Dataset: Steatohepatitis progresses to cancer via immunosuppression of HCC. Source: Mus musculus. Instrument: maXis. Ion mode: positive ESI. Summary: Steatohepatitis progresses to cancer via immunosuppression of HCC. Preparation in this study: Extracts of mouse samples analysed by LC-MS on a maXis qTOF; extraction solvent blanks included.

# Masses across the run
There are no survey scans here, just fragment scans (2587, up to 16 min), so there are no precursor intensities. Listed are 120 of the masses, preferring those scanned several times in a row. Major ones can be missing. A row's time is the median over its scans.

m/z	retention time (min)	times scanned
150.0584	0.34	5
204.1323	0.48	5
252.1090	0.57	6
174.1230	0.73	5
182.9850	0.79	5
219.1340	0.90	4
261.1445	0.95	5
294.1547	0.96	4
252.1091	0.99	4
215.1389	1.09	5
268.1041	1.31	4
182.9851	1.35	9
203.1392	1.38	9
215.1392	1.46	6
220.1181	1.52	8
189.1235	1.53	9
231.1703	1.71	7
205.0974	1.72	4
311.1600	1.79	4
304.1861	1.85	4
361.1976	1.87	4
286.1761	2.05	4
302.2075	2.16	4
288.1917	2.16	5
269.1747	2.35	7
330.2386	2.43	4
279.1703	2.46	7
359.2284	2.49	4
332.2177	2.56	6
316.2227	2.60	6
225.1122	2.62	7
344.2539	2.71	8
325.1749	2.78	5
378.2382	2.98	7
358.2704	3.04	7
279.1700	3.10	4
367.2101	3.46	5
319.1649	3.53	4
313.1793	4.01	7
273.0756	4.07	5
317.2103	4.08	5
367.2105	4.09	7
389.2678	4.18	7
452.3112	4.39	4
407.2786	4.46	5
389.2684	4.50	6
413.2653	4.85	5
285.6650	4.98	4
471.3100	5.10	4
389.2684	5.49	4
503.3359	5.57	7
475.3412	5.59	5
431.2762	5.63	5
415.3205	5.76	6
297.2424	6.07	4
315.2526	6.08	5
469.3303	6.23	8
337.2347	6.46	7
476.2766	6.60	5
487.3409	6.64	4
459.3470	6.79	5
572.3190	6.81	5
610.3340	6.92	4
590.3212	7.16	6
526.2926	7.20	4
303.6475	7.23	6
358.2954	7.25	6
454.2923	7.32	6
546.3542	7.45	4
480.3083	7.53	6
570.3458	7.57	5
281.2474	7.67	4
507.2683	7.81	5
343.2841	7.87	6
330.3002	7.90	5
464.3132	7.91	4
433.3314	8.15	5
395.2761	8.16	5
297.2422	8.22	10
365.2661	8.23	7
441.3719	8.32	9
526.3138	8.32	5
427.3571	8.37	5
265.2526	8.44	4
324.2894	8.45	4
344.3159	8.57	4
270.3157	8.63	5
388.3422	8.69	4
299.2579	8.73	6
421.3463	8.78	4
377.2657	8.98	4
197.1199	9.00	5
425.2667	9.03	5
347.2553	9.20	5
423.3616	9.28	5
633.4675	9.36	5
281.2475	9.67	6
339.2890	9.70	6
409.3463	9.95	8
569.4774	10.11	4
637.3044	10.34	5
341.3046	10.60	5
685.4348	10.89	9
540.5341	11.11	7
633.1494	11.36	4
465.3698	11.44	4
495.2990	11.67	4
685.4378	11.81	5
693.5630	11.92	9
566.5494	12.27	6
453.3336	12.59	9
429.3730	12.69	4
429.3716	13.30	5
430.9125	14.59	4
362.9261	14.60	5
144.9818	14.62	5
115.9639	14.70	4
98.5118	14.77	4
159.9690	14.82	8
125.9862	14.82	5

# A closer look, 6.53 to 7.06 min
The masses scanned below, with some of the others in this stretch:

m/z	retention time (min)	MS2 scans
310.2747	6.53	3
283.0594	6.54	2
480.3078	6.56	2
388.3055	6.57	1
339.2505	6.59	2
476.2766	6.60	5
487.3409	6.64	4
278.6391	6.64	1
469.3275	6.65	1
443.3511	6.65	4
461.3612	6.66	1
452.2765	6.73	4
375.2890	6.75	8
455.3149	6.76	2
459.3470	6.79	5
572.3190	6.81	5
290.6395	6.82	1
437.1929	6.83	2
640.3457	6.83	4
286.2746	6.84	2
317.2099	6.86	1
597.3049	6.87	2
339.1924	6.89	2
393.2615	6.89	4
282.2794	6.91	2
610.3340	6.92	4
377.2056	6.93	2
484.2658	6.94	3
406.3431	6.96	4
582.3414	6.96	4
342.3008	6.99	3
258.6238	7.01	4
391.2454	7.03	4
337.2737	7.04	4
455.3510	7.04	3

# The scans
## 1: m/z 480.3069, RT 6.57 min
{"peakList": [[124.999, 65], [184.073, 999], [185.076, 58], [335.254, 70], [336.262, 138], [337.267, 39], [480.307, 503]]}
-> [M+H]+ of LPC 15:1, C23H46NO7P (rule-based lipid annotation).
Assigned peaks: 480.307 = C23H47NO7P+ precursor; 184.073 = C5H15NO4P+; 124.999 = C2H6O4P+

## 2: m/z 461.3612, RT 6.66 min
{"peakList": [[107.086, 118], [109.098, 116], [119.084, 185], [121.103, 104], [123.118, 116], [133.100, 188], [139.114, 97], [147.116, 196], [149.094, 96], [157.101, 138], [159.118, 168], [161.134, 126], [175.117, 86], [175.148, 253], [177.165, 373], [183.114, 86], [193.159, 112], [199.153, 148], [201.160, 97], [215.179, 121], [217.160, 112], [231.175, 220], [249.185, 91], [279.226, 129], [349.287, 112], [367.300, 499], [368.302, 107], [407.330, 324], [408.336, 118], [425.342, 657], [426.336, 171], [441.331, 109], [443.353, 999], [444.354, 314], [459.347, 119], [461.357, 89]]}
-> The ion is C29H49O4+. Confidence 1.00.
Assigned peaks: 443.353 = C29H47O3+ (H2O lost); 425.342 = C29H45O2+ (2 H2O lost); 407.330 = C29H43O+ (3 H2O lost); 367.300 = C26H39O+; 349.287 = C26H37+; 249.185 = C16H25O2+; 231.175 = C16H23O+; 215.179 = C16H23+; 193.159 = C13H21O+; 177.165 = C13H21+; 175.148 = C13H19+; 159.118 = C12H15+; 157.101 = C12H13+; 147.116 = C11H15+; 133.100 = C10H13+; 123.118 = C9H15+; 107.086 = C8H11+

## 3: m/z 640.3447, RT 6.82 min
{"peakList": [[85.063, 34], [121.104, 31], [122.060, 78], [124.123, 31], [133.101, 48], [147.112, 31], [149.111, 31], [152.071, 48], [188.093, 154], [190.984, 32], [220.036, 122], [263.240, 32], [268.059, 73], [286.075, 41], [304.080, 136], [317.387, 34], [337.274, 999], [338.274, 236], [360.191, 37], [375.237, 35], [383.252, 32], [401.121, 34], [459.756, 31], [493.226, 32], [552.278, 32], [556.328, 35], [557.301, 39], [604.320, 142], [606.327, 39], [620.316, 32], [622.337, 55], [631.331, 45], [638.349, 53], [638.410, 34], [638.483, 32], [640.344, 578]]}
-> C29H55NO12P+; most likely C29H54NO12P as [M+H]+. No structure assigned. Confidence 0.91. Likely class: Glycerophospholipids.
Ranked candidates for C29H54NO12P [M+H]+: CCCCCC=CCC=CCCCCCCCC(=O)OC(CO)COP(=O)(O)OCCNCC1(O)OCC(O)C(O)C1O, p=0.19; CCCCCC=CCC=CCCCCCCCC(=O)OCC(O)COP(=O)(O)OCCNCC1(O)OCC(O)C(O)C1O, p=0.18; other, p=0.63
Assigned peaks: 640.344 = C29H55NO12P+ precursor; 622.337 = C29H53NO11P+ (H2O lost); 337.274 = C21H37O3+; 304.080 = C8H19NO9P+; 220.036 = C7H11NO5P+; 152.071 = C8H10NO2+; 133.101 = C10H13+; 122.060 = C7H8NO+

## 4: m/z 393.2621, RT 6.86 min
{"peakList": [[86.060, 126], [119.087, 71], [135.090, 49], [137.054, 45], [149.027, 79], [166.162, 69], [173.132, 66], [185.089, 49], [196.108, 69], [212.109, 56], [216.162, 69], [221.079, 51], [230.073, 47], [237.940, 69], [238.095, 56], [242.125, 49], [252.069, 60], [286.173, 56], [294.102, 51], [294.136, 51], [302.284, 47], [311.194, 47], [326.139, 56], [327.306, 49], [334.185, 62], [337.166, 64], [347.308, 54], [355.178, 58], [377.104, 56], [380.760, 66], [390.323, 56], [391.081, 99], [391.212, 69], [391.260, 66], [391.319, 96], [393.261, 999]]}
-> Tentative composition C21H38NaO5+. A better scan would help confirm this.

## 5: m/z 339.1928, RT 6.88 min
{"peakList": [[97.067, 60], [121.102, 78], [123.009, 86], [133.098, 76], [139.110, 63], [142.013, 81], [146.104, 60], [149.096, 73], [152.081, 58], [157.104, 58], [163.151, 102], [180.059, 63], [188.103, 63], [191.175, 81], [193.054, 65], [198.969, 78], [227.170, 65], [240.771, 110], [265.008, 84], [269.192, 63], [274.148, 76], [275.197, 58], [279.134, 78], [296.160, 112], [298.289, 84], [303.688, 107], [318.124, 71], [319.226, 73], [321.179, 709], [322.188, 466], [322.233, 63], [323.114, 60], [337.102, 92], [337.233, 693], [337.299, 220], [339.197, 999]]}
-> Small ions: 152.081 C7H10N3O+, 142.013 C5H4NO4+. Formula: undetermined. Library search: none.

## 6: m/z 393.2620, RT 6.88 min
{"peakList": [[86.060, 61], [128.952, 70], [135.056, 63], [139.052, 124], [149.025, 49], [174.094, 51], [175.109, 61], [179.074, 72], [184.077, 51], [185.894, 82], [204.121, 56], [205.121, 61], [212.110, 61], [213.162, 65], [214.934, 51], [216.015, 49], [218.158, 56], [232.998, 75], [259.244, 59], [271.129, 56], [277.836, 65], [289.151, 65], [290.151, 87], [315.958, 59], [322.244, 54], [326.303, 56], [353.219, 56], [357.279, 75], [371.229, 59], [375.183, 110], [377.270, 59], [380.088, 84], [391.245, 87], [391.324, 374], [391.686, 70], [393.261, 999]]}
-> Tentative composition C21H38NaO5+. A better scan would help confirm this.

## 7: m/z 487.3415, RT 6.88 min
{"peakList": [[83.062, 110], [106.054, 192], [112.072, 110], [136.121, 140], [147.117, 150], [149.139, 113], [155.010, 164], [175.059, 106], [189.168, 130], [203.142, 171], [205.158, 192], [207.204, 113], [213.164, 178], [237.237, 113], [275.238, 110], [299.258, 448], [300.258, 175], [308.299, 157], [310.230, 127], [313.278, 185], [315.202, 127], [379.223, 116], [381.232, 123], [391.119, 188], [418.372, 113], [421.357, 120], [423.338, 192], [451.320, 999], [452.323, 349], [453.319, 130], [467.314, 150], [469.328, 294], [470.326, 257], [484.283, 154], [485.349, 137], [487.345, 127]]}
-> C30H47O5+; most likely C30H46O5 as [M+H]+. No structure assigned.

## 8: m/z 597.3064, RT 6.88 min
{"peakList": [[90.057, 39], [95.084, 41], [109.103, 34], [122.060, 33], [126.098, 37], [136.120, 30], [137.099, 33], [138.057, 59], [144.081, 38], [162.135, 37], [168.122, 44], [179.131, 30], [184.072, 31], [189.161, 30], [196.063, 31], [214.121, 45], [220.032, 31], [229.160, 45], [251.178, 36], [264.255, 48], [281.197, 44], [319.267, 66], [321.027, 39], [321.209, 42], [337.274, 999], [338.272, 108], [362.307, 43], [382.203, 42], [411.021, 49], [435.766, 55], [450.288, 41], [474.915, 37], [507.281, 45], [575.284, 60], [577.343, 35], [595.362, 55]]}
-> Tentatively the lipid LPI 18:2 (C27H49O12P, [M+H]+). A better scan would help confirm this. Confidence 0.64.
Assigned peaks: 337.274 = C21H37O3+; 281.197 = C13H29O6+; 229.160 = C16H21O+

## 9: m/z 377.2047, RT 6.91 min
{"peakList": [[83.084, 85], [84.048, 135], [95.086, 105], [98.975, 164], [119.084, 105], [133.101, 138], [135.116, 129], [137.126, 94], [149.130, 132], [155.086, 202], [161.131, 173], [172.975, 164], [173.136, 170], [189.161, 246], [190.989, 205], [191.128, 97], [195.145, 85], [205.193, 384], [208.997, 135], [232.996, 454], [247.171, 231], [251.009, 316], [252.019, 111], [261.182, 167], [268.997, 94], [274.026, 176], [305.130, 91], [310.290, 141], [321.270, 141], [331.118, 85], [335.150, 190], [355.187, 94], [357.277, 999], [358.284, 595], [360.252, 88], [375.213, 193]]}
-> Small ions: 155.086 C12H11+, 135.116 C10H15+, 133.101 C10H13+, 95.086 C7H11+. Formula: undetermined. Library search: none.

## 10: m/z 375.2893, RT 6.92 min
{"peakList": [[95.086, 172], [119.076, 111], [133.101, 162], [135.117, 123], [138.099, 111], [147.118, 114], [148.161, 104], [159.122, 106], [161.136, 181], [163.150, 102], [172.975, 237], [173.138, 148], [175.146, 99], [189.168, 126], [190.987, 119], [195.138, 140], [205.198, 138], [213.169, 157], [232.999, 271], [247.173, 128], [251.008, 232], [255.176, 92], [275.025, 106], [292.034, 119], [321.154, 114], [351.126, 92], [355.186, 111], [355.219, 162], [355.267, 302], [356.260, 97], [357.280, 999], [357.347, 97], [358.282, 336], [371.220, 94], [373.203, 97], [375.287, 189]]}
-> The ion is C24H39O3+. Some main peaks are unassigned, so the spectrum may be mixed.

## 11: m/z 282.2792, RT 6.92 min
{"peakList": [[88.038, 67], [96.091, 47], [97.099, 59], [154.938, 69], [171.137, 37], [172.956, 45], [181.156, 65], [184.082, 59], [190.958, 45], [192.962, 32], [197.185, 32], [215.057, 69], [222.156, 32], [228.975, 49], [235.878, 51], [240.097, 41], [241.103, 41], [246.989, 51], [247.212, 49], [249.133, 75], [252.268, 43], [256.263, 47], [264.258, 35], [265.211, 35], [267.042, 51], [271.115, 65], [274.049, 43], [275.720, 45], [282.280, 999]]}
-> Tentative composition C18H36NO+.

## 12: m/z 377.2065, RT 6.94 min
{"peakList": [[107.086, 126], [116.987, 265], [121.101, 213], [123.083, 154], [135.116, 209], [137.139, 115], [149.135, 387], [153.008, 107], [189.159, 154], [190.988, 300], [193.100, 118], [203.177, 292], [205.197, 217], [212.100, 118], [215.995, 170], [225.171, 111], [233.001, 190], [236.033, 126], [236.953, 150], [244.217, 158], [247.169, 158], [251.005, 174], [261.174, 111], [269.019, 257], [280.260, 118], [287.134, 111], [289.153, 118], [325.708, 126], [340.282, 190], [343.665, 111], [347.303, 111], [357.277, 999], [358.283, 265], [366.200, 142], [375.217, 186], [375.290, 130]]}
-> Small ions: 121.101 C9H13+, 107.086 C8H11+. Formula: undetermined. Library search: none.

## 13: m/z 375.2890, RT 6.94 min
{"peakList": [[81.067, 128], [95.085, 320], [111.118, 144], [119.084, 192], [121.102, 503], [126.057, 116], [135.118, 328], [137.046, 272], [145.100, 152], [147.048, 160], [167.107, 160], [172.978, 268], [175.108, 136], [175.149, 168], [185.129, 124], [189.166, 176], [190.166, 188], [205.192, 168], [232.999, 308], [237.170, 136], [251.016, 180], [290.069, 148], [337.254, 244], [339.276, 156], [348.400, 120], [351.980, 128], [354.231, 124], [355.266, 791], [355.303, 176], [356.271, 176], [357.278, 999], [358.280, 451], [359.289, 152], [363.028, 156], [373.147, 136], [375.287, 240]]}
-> The ion is C24H39O3+. Some main peaks are unassigned, so the spectrum may be mixed.

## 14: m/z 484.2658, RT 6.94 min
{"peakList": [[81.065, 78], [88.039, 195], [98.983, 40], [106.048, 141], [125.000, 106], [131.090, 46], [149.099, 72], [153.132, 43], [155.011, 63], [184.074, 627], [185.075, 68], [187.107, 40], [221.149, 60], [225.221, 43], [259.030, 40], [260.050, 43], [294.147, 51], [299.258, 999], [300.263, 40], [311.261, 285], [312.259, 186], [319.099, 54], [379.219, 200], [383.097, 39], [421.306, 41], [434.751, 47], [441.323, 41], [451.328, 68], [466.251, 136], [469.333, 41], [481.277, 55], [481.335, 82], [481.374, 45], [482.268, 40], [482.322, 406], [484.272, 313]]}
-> Probably LPS 15:0, C21H42NO9P, as [M+H]+. A better scan would help confirm this. Confidence 0.70.
Assigned peaks: 299.258 = C18H35O3+; 294.147 = C12H25NO5P+; 225.221 = C15H29O+; 184.074 = C5H15NO4P+; 155.011 = C3H8O5P+; 125.000 = C2H6O4P+; 88.039 = C3H6NO2+

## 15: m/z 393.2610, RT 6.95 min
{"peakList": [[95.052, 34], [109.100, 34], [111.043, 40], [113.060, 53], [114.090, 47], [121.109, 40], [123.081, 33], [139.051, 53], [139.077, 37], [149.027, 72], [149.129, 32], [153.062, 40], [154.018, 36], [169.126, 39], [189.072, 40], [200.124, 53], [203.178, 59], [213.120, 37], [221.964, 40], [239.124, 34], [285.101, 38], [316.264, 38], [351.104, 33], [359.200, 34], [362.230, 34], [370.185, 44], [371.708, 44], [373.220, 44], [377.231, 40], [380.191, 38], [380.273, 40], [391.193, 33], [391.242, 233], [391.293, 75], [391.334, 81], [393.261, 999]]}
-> Tentative composition C21H38NaO5+. A better scan would help confirm this.

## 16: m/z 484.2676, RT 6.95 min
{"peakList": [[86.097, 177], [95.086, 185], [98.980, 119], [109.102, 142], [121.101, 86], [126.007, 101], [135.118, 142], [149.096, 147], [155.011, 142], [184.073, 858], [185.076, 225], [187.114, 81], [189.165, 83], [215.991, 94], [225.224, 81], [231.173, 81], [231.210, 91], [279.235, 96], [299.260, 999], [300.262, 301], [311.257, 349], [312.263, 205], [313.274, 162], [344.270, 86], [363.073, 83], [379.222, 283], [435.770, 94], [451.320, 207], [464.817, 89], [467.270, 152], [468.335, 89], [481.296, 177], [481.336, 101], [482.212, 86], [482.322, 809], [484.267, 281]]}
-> Tentative composition C21H43NO9P+.

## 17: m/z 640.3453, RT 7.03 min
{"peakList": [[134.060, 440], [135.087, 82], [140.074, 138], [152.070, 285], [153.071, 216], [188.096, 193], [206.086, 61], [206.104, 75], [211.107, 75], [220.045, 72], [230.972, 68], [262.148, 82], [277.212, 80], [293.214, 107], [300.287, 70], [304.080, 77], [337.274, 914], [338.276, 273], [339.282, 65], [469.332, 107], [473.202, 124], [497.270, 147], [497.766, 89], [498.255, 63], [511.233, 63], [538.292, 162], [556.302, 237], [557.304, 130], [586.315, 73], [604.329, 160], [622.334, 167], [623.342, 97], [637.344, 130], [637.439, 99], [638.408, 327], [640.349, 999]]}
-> C29H55NO12P+; most likely C29H54NO12P as [M+H]+. No structure assigned. Confidence 0.79. Likely class: Glycerophospholipids.
Ranked candidates for C29H54NO12P [M+H]+: Hexosyl LPE 18:2, CCCCCC=CCC=CCCCCCCCC(=O)OC(CO)COP(=O)(O)OCCNC1OC(CO)C(O)C(O)C1O, p=0.21; CCCCCC=CCC=CCCCCCCCC(=O)OCC(O)COP(=O)(O)OCCNCC1(O)OCC(O)C(O)C1O, p=0.12; CCCCCC=CCC=CCCCCCCCC(=O)OC(CO)COP(=O)(O)OCCNCC1(O)OCC(O)C(O)C1O, p=0.11; other, p=0.56
Assigned peaks: 640.349 = C29H55NO12P+ precursor; 623.342 = C29H54NO11P+•; 622.334 = C29H53NO11P+ (H2O lost); 586.315 = C29H49NO9P+ (3 H2O lost); 556.302 = C28H47NO8P+; 538.292 = C28H45NO7P+; 511.233 = C22H40O11P+; 469.332 = C26H48NO4P+•; 337.274 = C21H37O3+; 293.214 = C21H27N+•; 220.045 = C7H10NO7+; 152.070 = C8H10NO2+; 134.060 = C8H8NO+

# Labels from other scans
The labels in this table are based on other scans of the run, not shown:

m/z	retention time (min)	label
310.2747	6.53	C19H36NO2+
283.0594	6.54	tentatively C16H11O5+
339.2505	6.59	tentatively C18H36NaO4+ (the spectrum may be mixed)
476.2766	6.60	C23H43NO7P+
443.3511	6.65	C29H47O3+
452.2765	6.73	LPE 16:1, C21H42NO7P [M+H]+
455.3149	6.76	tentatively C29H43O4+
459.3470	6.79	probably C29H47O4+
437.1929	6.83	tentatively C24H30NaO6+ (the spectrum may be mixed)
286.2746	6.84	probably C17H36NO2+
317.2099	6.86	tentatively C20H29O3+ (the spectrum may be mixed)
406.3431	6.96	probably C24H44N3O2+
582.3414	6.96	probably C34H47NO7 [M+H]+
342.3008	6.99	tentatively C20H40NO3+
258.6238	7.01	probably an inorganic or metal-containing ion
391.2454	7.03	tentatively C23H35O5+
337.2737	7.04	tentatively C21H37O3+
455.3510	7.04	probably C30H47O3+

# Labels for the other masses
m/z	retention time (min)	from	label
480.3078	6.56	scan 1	LPC 15:1, C23H46NO7P [M+H]+
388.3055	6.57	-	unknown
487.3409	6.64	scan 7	probably C30H46O5 [M+H]+
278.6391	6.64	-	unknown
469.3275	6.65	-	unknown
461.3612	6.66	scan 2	C29H49O4+
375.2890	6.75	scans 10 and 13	probably C24H39O3+ (the spectrum may be mixed)
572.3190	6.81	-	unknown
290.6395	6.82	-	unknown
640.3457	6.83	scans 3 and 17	probably C29H54NO12P [M+H]+
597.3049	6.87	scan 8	tentatively LPI 18:2, C27H49O12P [M+H]+
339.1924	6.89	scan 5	unknown
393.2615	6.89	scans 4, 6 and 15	tentatively C21H38NaO5+
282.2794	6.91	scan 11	tentatively C18H36NO+
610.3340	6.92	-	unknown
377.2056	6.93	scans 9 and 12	unknown
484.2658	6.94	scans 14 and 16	likely LPS 15:0, C21H42NO9P [M+H]+